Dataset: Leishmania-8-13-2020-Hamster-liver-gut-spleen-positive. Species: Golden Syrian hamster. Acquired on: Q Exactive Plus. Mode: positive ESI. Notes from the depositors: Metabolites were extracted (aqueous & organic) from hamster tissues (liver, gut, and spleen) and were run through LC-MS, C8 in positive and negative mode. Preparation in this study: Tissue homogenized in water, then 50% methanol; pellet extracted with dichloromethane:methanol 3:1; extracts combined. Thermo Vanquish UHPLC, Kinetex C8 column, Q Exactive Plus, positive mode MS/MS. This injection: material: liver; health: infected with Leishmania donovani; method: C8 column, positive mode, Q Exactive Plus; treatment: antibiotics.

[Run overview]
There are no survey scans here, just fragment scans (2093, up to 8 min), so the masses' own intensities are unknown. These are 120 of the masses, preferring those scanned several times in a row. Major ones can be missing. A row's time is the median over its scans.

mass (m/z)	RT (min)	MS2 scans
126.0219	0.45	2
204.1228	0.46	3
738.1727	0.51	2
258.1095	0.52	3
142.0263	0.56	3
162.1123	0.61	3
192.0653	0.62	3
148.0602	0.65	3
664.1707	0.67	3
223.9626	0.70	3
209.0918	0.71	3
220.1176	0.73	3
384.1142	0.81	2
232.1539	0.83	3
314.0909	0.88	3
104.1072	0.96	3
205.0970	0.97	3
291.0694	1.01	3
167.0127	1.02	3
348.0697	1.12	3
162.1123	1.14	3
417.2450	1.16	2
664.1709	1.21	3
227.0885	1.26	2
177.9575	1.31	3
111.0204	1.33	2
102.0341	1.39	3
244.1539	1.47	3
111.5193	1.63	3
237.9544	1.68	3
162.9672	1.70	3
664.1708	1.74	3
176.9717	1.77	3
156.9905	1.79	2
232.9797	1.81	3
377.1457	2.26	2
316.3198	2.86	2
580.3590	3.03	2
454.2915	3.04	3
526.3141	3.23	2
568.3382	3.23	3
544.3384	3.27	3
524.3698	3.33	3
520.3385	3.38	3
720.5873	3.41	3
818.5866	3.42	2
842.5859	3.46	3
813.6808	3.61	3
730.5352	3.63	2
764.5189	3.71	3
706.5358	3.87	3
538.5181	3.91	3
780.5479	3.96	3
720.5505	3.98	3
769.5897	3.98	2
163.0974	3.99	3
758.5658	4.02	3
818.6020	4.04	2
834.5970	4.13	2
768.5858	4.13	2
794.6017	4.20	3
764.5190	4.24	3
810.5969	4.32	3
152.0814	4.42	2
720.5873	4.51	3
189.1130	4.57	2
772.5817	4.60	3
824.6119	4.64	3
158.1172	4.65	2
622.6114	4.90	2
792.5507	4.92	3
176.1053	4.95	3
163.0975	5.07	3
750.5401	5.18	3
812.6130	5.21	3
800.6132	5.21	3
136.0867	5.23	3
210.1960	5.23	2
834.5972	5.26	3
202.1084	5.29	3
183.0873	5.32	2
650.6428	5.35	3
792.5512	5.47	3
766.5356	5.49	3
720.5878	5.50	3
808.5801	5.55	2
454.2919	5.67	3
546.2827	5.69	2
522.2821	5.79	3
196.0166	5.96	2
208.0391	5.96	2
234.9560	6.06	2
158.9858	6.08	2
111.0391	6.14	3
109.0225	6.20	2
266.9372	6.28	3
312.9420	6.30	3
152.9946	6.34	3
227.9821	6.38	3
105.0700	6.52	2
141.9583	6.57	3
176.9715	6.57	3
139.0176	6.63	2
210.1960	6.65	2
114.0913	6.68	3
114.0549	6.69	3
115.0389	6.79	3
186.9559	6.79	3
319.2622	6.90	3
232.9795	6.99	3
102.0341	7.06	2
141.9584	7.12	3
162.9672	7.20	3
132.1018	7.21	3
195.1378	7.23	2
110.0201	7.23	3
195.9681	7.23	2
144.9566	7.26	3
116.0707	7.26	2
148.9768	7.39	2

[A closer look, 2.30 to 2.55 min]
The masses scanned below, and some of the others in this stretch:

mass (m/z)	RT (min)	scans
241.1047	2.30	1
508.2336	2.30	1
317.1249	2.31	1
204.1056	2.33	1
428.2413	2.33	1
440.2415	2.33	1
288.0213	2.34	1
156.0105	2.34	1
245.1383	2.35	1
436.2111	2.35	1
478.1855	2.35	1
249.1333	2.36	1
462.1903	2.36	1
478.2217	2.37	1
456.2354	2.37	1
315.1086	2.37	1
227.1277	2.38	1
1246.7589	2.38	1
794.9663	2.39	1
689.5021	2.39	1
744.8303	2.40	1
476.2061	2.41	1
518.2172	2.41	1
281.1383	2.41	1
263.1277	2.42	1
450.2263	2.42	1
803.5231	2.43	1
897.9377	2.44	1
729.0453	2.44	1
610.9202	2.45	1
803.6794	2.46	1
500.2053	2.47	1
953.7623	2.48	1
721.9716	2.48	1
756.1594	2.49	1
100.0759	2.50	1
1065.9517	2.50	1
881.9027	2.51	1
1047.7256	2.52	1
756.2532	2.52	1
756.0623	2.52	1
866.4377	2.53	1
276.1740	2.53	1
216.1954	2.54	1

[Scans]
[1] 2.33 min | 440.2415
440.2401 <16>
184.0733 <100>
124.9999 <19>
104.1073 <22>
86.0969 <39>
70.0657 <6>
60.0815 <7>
A weak lead: PC 11:0, C19H38NO8P, [M+H]+.
Assigned peaks: 440.2401 C19H39NO8P+ precursor; 184.0733 C5H15NO4P+; 124.9999 C2H6O4P+; 104.1073 C5H14NO+; 86.0969 C5H12N+; 70.0657 C4H8N+; 60.0815 C3H10N+

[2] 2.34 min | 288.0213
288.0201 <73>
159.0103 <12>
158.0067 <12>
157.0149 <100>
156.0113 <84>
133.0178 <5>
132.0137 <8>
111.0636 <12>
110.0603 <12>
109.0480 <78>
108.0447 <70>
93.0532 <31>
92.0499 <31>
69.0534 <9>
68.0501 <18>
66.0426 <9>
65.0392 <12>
Ion formula probably C10H11ClN3O3S+. This scan alone may not settle the call.
Assigned peaks: 288.0201 C10H11ClN3O3S+ precursor; 159.0103 C4H5N3O2S+•; 156.0113 C6H6NO2S+; 110.0603 C6H8NO+; 108.0447 C6H6NO+; 92.0499 C6H6N+; 68.0501 C4H6N+; 65.0392 C5H5+

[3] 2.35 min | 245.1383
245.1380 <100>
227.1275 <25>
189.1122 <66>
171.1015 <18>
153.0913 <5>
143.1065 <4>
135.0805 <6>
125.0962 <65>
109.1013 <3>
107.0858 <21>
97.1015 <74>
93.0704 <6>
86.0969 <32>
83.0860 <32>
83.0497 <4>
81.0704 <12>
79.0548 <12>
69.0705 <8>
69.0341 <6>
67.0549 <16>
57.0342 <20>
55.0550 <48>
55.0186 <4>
Losses from the precursor: C6H10O5 to 83.0860. Low-mass fragments fit 107.0858 C8H11+, 97.1015 C7H13+, 93.0704 C7H9+, 86.0969 C5H12N+, 83.0860 C6H11+, 83.0497 C5H7O+, 81.0704 C6H9+, 79.0548 C6H7+, 69.0705 C5H9+, 69.0341 C4H5O+, 67.0549 C5H7+, 57.0342 C3H5O+, 55.0550 C4H7+, 55.0186 C3H3O+. Commonly read as 86.0969 (leucine or isoleucine immonium), though other structures fit. No formula scored well. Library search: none.

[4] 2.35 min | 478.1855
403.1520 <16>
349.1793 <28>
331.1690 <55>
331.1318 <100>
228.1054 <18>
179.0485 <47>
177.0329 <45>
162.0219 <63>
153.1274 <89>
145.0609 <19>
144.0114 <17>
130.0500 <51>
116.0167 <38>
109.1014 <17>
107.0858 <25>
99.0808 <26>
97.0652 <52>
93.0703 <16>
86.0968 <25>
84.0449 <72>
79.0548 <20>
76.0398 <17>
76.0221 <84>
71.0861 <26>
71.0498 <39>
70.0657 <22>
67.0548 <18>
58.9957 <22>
Ion formula probably C19H32N3O9S+.
Ranked candidates for C19H31N3O9S [M+H]+: NC(CCC(=O)NC(CSC1CC(=O)OC1CCCCCO)C(=O)NCC(=O)O)C(=O)O (in silico), p=0.07; CCCCCC(=O)C(CC(=O)O)SCC(NC(=O)CCC(N)C(=O)O)C(=O)NCC(=O)O (in silico), p=0.05; none of these, p=0.88
Assigned peaks: 349.1793 C15H29N2O5S+; 331.1690 C15H27N2O4S+; 331.1318 C14H23N2O5S+; 228.1054 C11H18NO2S+; 179.0485 C5H11N2O3S+; 177.0329 C5H9N2O3S+; 162.0219 C5H8NO3S+; 153.1274 C10H17O+; 145.0609 C5H9N2O3+; 144.0114 C5H6NO2S+; 130.0500 C5H8NO3+; 116.0167 C4H6NOS+; 109.1014 C8H13+; 107.0858 C8H11+; 99.0808 C6H11O+; 97.0652 C6H9O+; 93.0703 C7H9+; 86.0968 C5H12N+; 84.0449 C4H6NO+; 79.0548 C6H7+; 76.0398 C2H6NO2+; 76.0221 C2H6NS+; 71.0861 C5H11+; 71.0498 C4H7O+; 70.0657 C4H8N+; 67.0548 C5H7+; 58.9957 C2H3S+

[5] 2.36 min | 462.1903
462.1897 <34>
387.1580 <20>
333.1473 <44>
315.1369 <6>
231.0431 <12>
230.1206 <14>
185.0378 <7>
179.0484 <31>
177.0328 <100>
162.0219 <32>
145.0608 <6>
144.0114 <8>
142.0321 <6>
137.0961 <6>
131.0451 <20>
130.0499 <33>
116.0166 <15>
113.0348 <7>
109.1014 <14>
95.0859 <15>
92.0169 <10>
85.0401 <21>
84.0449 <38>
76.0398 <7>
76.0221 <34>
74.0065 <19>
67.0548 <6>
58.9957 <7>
Likely formula C19H31N3O8S ([M+H]+, ion C19H32N3O8S+). Likely class: Carboxylic acids and derivatives.
Ranked candidates for C19H31N3O8S [M+H]+: CCCCCC1OC(=O)CC1SCC(NC(=O)CCC(N)C(=O)O)C(=O)NCC(=O)O (in silico), p=0.08; CCCCC=CC(CC(=O)O)SCC(NC(=O)CCC(N)C(=O)O)C(=O)NCC(=O)O (in silico), p=0.03; none of these, p=0.89
Assigned peaks: 462.1897 C19H32N3O8S+ precursor; 387.1580 C17H27N2O6S+; 333.1473 C14H25N2O5S+; 315.1369 C14H23N2O4S+; 230.1206 C11H20NO2S+; 185.0378 C7H9N2O2S+; 179.0484 C5H11N2O3S+; 177.0328 C5H9N2O3S+; 162.0219 C5H8NO3S+; 145.0608 C5H9N2O3+; 144.0114 C5H6NO2S+; 142.0321 C6H8NOS+; 137.0961 C9H13O+; 131.0451 C4H7N2O3+; 130.0499 C5H8NO3+; 116.0166 C4H6NOS+; 113.0348 C4H5N2O2+; 109.1014 C8H13+; 95.0859 C7H11+; 92.0169 C2H6NOS+; 85.0401 C3H5N2O+; 84.0449 C4H6NO+; 76.0398 C2H6NO2+; 76.0221 C2H6NS+; 74.0065 C2H4NS+; 67.0548 C5H7+; 58.9957 C2H3S+

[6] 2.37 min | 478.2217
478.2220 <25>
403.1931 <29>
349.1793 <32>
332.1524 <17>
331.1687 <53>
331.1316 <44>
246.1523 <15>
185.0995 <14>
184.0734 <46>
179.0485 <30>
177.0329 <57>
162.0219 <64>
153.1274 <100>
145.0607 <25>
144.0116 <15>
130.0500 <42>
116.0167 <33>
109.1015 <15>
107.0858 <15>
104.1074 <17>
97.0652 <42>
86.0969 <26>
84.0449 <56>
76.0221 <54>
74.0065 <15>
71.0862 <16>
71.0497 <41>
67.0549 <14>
Losses from the precursor: C2H5NO2 to 403.1931. Low-mass fragments fit 145.0607 C5H9N2O3+, 130.0500 C5H8NO3+, 109.1015 C8H13+, 107.0858 C8H11+, 104.1074 C5H14NO+, 97.0652 C6H9O+, 86.0969 C5H12N+, 84.0449 C4H6NO+, 71.0862 C5H11+, 71.0497 C4H7O+, 67.0549 C5H7+. Commonly read as 104.1074 (choline), 84.0449 (glutamate or glutamine fragment), though other structures fit. No formula scored well. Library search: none.

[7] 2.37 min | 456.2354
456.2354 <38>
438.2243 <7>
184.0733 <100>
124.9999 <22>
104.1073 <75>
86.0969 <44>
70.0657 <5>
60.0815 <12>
Likely formula C19H38NO9P ([M+H]+, ion C19H39NO9P+). Likely class: Glycerophospholipids.
Ranked candidates for C19H38NO9P [M+H]+: CCOC(=O)CCCCCCCC(=O)OCC(O)COP(=O)([O-])OCC[N+](C)(C)C (in silico), p=0.13; none of these, p=0.87
Assigned peaks: 456.2354 C19H39NO9P+ precursor; 438.2243 C19H37NO8P+; 184.0733 C5H15NO4P+; 124.9999 C2H6O4P+; 104.1073 C5H14NO+; 86.0969 C5H12N+; 70.0657 C4H8N+; 60.0815 C3H10N+

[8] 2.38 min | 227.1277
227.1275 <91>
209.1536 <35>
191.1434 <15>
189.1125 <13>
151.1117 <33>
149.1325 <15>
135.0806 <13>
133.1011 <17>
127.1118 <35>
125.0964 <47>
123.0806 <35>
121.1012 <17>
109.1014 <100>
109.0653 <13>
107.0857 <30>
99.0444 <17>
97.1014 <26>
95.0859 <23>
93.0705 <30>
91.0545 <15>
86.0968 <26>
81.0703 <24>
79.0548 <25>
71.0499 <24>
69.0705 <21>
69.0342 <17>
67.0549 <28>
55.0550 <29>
Losses from the precursor: C5H8O4 to 95.0859, C6H10O4 to 81.0703. Low-mass fragments fit 149.1325 C11H17+, 133.1011 C10H13+, 125.0964 C8H13O+, 121.1012 C9H13+, 109.1014 C8H13+, 109.0653 C7H9O+, 107.0857 C8H11+, 99.0444 C5H7O2+, 97.1014 C7H13+, 95.0859 C7H11+, 93.0705 C7H9+, 91.0545 C7H7+, 86.0968 C5H12N+, 81.0703 C6H9+, 79.0548 C6H7+, 71.0499 C4H7O+, 69.0705 C5H9+, 69.0342 C4H5O+, 67.0549 C5H7+, 55.0550 C4H7+. Commonly read as 86.0968 (leucine or isoleucine immonium), though other structures fit. No formula scored well. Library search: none.

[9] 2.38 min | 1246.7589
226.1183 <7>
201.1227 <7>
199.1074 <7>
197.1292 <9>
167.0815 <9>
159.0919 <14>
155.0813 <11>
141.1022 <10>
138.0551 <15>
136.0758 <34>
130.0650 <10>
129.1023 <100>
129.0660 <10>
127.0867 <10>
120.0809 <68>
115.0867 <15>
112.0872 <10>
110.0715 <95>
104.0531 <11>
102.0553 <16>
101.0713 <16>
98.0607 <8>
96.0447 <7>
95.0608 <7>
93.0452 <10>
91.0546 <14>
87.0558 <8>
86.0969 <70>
Low-mass fragments fit 159.0919 C10H11N2+, 130.0650 C9H8N+, 129.0660 C5H9N2O2+, 120.0809 C8H10N+, 115.0867 C5H11N2O+, 112.0872 C5H10N3+, 110.0715 C5H8N3+, 102.0553 C4H8NO2+, 101.0713 C4H9N2O+, 98.0607 C5H8NO+, 96.0447 C5H6NO+, 95.0608 C5H7N2+, 93.0452 C5H5N2+, 91.0546 C7H7+, 87.0558 C3H7N2O+, 86.0969 C5H12N+. Commonly read as 120.0809 (phenylalanine immonium), 110.0715 (histidine immonium), 86.0969 (leucine or isoleucine immonium), though other structures fit. No formula scored well. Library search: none.

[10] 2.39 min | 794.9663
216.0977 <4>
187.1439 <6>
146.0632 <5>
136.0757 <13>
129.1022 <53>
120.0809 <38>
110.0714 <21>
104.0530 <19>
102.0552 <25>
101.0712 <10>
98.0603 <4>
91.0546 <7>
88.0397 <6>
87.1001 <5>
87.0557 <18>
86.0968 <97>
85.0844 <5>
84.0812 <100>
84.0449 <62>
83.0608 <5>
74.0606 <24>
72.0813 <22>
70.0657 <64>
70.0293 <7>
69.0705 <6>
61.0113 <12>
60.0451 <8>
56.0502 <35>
Low-mass fragments fit 120.0809 C8H10N+, 110.0714 C5H8N3+, 102.0552 C4H8NO2+, 101.0712 C4H9N2O+, 91.0546 C7H7+, 88.0397 C3H6NO2+, 87.0557 C3H7N2O+, 86.0968 C5H12N+, 84.0812 C5H10N+, 84.0449 C4H6NO+, 83.0608 C4H7N2+, 74.0606 C3H8NO+, 72.0813 C4H10N+, 70.0657 C4H8N+, 70.0293 C3H4NO+, 69.0705 C5H9+, 60.0451 C2H6NO+, 56.0502 C3H6N+. Commonly read as 120.0809 (phenylalanine immonium), 110.0714 (histidine immonium), 86.0968 (leucine or isoleucine immonium), though other structures fit. No formula scored well. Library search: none.

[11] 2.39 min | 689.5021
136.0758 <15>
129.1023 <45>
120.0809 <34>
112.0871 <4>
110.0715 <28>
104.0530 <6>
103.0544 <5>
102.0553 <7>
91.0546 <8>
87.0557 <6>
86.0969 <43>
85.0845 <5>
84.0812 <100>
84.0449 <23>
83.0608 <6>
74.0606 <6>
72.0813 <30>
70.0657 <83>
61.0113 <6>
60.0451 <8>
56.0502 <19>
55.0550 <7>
Low-mass fragments fit 120.0809 C8H10N+, 110.0715 C5H8N3+, 102.0553 C4H8NO2+, 91.0546 C7H7+, 87.0557 C3H7N2O+, 86.0969 C5H12N+, 84.0812 C5H10N+, 84.0449 C4H6NO+, 83.0608 C4H7N2+, 74.0606 C3H8NO+, 72.0813 C4H10N+, 70.0657 C4H8N+, 60.0451 C2H6NO+, 56.0502 C3H6N+, 55.0550 C4H7+. Commonly read as 120.0809 (phenylalanine immonium), 110.0715 (histidine immonium), 86.0969 (leucine or isoleucine immonium), though other structures fit. Candidate ion formulas, none certain: C47H65N2O2+, score 0.19. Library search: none.

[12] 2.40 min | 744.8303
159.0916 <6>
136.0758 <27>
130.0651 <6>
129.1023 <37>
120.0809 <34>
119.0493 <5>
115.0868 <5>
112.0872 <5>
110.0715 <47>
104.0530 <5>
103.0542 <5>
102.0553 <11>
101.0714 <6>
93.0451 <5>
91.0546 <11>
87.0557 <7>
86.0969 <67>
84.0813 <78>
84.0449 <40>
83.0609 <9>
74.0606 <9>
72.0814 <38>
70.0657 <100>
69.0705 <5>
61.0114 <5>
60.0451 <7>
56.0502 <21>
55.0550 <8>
Candidate ion formulas, none certain: C52H106N+, score 0.57. Assuming C52H106N+: assigned product ions: 69.0705 C5H9+, 55.0550 C4H7+. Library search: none.

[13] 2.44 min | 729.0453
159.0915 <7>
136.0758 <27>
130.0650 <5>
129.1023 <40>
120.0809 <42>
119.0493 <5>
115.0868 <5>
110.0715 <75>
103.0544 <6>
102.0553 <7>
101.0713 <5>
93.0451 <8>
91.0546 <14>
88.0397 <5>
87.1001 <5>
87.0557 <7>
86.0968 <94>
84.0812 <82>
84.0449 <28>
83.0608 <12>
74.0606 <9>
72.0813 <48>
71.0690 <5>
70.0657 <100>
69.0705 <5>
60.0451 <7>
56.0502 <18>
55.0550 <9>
Low-mass fragments fit 159.0915 C10H11N2+, 120.0809 C8H10N+, 110.0715 C5H8N3+, 103.0544 C8H7+, 102.0553 C4H8NO2+, 101.0713 C4H9N2O+, 93.0451 C5H5N2+, 91.0546 C7H7+, 87.0557 C3H7N2O+, 86.0968 C5H12N+, 84.0812 C5H10N+, 84.0449 C4H6NO+, 83.0608 C4H7N2+, 74.0606 C3H8NO+, 72.0813 C4H10N+, 70.0657 C4H8N+, 60.0451 C2H6NO+, 56.0502 C3H6N+, 55.0550 C4H7+. Commonly read as 120.0809 (phenylalanine immonium), 110.0715 (histidine immonium), 86.0968 (leucine or isoleucine immonium), though other structures fit. No formula scored well. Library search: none.

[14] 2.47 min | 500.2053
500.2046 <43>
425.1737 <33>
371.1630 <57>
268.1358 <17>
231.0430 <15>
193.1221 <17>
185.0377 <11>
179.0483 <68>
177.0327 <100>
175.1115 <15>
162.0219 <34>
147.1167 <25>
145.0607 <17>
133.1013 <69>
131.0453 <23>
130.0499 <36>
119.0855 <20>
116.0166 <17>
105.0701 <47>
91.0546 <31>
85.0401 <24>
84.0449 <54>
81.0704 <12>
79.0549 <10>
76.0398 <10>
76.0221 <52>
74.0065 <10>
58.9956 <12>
Ion formula probably C22H34N3O8S+.
Ranked candidates for C22H33N3O8S [M+H]+: CCCC=CC=CC=CC(CC(=O)O)SCC(NC(=O)CCC(N)C(=O)O)C(=O)NCC(=O)O (in silico), p=0.11; none of these, p=0.89
Assigned peaks: 500.2046 C22H34N3O8S+ precursor; 425.1737 C20H29N2O6S+; 371.1630 C17H27N2O5S+; 193.1221 C12H17O2+; 185.0377 C7H9N2O2S+; 177.0327 C5H9N2O3S+; 175.1115 C12H15O+; 162.0219 C5H8NO3S+; 147.1167 C11H15+; 145.0607 C5H9N2O3+; 133.1013 C10H13+; 131.0453 C4H7N2O3+; 130.0499 C5H8NO3+; 119.0855 C9H11+; 116.0166 C4H6NOS+; 105.0701 C8H9+; 91.0546 C7H7+; 85.0401 C3H5N2O+; 84.0449 C4H6NO+; 81.0704 C6H9+; 79.0549 C6H7+; 76.0398 C2H6NO2+; 76.0221 C2H6NS+; 74.0065 C2H4NS+; 58.9956 C2H3S+

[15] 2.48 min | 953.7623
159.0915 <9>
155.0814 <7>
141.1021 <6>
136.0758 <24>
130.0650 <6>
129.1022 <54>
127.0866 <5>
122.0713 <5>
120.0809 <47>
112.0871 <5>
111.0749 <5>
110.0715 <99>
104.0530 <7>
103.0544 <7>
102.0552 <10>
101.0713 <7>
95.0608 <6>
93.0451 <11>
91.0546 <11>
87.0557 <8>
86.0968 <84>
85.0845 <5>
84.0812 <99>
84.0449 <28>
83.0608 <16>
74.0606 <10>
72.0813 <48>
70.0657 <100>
Low-mass fragments fit 159.0915 C10H11N2+, 130.0650 C9H8N+, 120.0809 C8H10N+, 110.0715 C5H8N3+, 103.0544 C8H7+, 102.0552 C4H8NO2+, 101.0713 C4H9N2O+, 95.0608 C5H7N2+, 93.0451 C5H5N2+, 91.0546 C7H7+, 87.0557 C3H7N2O+, 86.0968 C5H12N+, 84.0812 C5H10N+, 84.0449 C4H6NO+, 83.0608 C4H7N2+, 74.0606 C3H8NO+, 72.0813 C4H10N+, 70.0657 C4H8N+. Commonly read as 120.0809 (phenylalanine immonium), 110.0715 (histidine immonium), 86.0968 (leucine or isoleucine immonium), though other structures fit. No formula scored well. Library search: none.

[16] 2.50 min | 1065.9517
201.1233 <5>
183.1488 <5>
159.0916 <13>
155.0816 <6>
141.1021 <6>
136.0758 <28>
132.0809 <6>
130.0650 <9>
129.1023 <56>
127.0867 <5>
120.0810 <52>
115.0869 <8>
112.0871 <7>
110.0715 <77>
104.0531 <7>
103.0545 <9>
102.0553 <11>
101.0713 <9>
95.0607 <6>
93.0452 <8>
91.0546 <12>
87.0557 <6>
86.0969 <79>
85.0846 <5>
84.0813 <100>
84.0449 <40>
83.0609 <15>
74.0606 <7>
Low-mass fragments fit 159.0916 C10H11N2+, 132.0809 C9H10N+, 130.0650 C9H8N+, 120.0810 C8H10N+, 115.0869 C5H11N2O+, 112.0871 C5H10N3+, 110.0715 C5H8N3+, 103.0545 C8H7+, 102.0553 C4H8NO2+, 101.0713 C4H9N2O+, 95.0607 C5H7N2+, 93.0452 C5H5N2+, 91.0546 C7H7+, 87.0557 C3H7N2O+, 86.0969 C5H12N+, 84.0813 C5H10N+, 84.0449 C4H6NO+, 83.0609 C4H7N2+, 74.0606 C3H8NO+. Commonly read as 120.0810 (phenylalanine immonium), 110.0715 (histidine immonium), 86.0969 (leucine or isoleucine immonium), though other structures fit. No formula scored well. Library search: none.

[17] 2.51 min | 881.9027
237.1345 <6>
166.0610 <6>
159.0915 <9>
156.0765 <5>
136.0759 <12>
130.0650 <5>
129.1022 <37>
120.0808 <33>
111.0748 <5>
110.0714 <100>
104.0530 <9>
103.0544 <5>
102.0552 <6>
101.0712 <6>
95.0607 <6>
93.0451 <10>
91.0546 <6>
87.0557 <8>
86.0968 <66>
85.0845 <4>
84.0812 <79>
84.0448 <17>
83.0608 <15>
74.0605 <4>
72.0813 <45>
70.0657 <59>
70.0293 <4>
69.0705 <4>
Low-mass fragments fit 159.0915 C10H11N2+, 156.0765 C6H10N3O2+, 120.0808 C8H10N+, 110.0714 C5H8N3+, 102.0552 C4H8NO2+, 101.0712 C4H9N2O+, 95.0607 C5H7N2+, 93.0451 C5H5N2+, 91.0546 C7H7+, 87.0557 C3H7N2O+, 86.0968 C5H12N+, 84.0812 C5H10N+, 84.0448 C4H6NO+, 83.0608 C4H7N2+, 72.0813 C4H10N+, 70.0657 C4H8N+. Commonly read as 120.0808 (phenylalanine immonium), 110.0714 (histidine immonium), 86.0968 (leucine or isoleucine immonium), though other structures fit. No formula scored well. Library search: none.

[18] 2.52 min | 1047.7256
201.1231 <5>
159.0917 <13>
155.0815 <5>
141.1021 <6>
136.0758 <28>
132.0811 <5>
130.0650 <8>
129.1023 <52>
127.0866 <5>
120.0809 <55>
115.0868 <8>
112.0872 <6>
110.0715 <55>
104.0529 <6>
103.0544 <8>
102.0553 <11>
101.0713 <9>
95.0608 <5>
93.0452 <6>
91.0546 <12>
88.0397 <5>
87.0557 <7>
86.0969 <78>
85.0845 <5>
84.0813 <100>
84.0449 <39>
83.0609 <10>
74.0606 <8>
Ion formula probably C52H109N2O14P2+. Another ion of the same compound would help confirm this.
Assigned peaks: 201.1231 C9H17N2O3+; 159.0917 C10H11N2+; 155.0815 C7H11N2O2+; 141.1021 C7H13N2O+; 136.0758 C8H10NO+; 132.0811 C9H10N+; 130.0650 C9H8N+; 129.1023 C6H13N2O+; 127.0866 C6H11N2O+; 120.0809 C8H10N+; 115.0868 C5H11N2O+; 103.0544 C8H7+; 102.0553 C4H8NO2+; 101.0713 C4H9N2O+; 95.0608 C5H7N2+; 93.0452 C5H5N2+; 91.0546 C7H7+; 88.0397 C3H6NO2+; 87.0557 C3H7N2O+; 86.0969 C5H12N+; 84.0813 C5H10N+; 84.0449 C4H6NO+; 83.0609 C4H7N2+; 74.0606 C3H8NO+

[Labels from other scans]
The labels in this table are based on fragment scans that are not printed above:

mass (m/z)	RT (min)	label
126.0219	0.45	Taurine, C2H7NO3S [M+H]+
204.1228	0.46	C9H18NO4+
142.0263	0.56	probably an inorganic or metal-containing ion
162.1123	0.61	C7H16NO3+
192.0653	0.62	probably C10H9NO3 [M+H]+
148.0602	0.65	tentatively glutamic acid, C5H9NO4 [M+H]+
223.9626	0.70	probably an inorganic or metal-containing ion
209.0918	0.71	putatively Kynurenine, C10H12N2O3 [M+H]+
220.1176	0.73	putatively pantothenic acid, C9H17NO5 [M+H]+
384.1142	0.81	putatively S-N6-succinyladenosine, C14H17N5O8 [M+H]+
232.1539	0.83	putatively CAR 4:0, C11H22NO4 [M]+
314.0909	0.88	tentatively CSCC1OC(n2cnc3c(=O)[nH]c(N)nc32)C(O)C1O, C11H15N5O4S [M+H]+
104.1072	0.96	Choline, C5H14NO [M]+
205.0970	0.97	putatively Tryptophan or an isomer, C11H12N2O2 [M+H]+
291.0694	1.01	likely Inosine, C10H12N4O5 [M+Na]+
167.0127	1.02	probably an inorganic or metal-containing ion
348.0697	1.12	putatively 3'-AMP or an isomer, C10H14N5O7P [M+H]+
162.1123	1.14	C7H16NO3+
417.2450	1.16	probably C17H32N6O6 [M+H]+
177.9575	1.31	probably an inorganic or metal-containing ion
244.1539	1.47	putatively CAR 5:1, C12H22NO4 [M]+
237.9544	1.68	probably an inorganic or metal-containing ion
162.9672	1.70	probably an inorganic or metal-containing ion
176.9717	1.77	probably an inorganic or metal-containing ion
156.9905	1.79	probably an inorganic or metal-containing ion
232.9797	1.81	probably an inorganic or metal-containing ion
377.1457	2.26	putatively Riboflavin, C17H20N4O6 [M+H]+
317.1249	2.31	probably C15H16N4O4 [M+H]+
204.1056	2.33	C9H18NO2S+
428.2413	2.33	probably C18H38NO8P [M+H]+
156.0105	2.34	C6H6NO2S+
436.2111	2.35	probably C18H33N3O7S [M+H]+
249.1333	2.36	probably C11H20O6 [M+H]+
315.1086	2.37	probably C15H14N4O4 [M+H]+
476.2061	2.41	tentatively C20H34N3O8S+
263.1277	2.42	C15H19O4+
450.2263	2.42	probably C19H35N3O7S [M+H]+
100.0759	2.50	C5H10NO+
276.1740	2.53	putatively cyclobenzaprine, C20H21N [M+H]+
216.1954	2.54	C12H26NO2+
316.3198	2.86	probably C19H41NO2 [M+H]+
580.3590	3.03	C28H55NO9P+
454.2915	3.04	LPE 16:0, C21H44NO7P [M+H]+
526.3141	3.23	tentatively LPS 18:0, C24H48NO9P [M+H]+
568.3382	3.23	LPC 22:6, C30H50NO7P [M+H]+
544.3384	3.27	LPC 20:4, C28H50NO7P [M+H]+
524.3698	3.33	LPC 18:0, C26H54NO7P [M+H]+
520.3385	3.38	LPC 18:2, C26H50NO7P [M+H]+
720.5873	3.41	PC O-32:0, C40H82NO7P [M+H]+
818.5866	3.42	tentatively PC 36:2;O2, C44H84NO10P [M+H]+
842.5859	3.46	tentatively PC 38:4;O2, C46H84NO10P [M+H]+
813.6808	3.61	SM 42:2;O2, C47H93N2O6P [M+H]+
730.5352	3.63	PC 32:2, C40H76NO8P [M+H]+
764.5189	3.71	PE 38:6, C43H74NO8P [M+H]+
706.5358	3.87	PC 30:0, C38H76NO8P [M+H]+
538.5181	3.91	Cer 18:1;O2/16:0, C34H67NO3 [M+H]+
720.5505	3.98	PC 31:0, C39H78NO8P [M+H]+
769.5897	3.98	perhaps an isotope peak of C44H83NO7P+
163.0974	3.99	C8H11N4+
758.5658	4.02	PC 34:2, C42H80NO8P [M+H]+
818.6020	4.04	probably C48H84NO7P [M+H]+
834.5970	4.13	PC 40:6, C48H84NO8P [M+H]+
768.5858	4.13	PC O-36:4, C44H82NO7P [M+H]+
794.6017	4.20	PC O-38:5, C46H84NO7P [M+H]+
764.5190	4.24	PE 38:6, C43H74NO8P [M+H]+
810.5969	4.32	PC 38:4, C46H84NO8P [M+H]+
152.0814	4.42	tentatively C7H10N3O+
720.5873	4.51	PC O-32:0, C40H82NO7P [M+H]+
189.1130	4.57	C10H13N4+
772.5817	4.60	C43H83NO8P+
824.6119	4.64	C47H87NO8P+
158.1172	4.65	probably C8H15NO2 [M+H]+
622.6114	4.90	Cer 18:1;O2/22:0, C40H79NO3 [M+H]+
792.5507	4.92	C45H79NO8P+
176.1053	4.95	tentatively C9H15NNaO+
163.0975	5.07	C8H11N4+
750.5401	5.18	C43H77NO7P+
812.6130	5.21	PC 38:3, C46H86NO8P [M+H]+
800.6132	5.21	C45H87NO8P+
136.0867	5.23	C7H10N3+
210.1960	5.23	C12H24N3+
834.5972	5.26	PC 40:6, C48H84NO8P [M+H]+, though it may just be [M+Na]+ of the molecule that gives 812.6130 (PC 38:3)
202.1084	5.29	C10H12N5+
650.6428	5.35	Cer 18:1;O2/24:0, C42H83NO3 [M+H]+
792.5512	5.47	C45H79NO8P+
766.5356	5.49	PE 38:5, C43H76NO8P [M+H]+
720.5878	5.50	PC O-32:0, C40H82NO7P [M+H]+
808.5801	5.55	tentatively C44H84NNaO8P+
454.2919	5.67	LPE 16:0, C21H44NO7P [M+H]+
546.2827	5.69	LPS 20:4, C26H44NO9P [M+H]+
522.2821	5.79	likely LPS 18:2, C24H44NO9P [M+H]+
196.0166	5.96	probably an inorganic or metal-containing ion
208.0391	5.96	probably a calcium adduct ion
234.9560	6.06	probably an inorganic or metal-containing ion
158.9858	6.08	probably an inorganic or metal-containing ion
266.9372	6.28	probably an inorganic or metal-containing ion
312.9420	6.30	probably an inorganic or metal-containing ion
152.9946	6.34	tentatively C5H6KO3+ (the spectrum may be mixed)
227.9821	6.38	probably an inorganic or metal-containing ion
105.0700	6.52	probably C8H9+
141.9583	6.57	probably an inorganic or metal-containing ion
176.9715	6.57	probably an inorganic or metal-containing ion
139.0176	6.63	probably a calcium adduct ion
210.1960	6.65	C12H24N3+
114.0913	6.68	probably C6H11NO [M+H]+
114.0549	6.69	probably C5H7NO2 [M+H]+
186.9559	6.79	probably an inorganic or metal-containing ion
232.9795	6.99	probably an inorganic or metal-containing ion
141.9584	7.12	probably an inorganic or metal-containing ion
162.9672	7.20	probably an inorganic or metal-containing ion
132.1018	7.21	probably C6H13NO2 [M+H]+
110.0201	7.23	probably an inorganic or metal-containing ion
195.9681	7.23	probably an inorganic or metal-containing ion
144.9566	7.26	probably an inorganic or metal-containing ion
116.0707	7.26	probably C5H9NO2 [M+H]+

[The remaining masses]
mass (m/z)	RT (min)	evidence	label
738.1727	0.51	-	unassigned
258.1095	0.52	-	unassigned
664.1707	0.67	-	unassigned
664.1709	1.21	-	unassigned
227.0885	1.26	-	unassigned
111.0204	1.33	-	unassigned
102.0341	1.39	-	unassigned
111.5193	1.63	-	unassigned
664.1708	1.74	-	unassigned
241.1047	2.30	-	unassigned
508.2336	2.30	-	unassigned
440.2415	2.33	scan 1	tentatively PC 11:0, C19H38NO8P [M+H]+
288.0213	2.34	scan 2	tentatively C10H11ClN3O3S+
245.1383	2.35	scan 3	unassigned
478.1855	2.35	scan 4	tentatively C19H32N3O9S+
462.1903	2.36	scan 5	probably C19H31N3O8S [M+H]+
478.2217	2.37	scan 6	unassigned
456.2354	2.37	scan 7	probably C19H38NO9P [M+H]+
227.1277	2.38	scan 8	unassigned
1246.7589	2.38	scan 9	unassigned
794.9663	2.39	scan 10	unassigned
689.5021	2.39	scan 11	unassigned
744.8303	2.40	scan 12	unassigned
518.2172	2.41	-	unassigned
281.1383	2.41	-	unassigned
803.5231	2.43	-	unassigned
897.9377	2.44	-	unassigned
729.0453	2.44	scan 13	unassigned
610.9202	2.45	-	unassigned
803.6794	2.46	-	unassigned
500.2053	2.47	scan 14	tentatively C22H34N3O8S+
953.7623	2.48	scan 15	unassigned
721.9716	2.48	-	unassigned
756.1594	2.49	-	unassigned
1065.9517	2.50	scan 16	unassigned
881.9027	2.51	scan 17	unassigned
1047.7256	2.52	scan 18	tentatively C52H109N2O14P2+
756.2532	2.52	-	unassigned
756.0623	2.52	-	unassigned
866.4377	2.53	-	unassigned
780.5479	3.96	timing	probably [M+Na]+ of the molecule that gives 758.5658 (PC 34:2)
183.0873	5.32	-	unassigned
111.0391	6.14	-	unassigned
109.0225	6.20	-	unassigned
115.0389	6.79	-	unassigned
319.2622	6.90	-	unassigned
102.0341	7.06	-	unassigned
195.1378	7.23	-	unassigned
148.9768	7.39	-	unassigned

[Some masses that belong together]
- At 4.02 min, 2 masses probably come from one molecule, PC 34:2 (C42H80NO8P): 758.5658 [M+H]+ and 780.5479 [M+Na]+.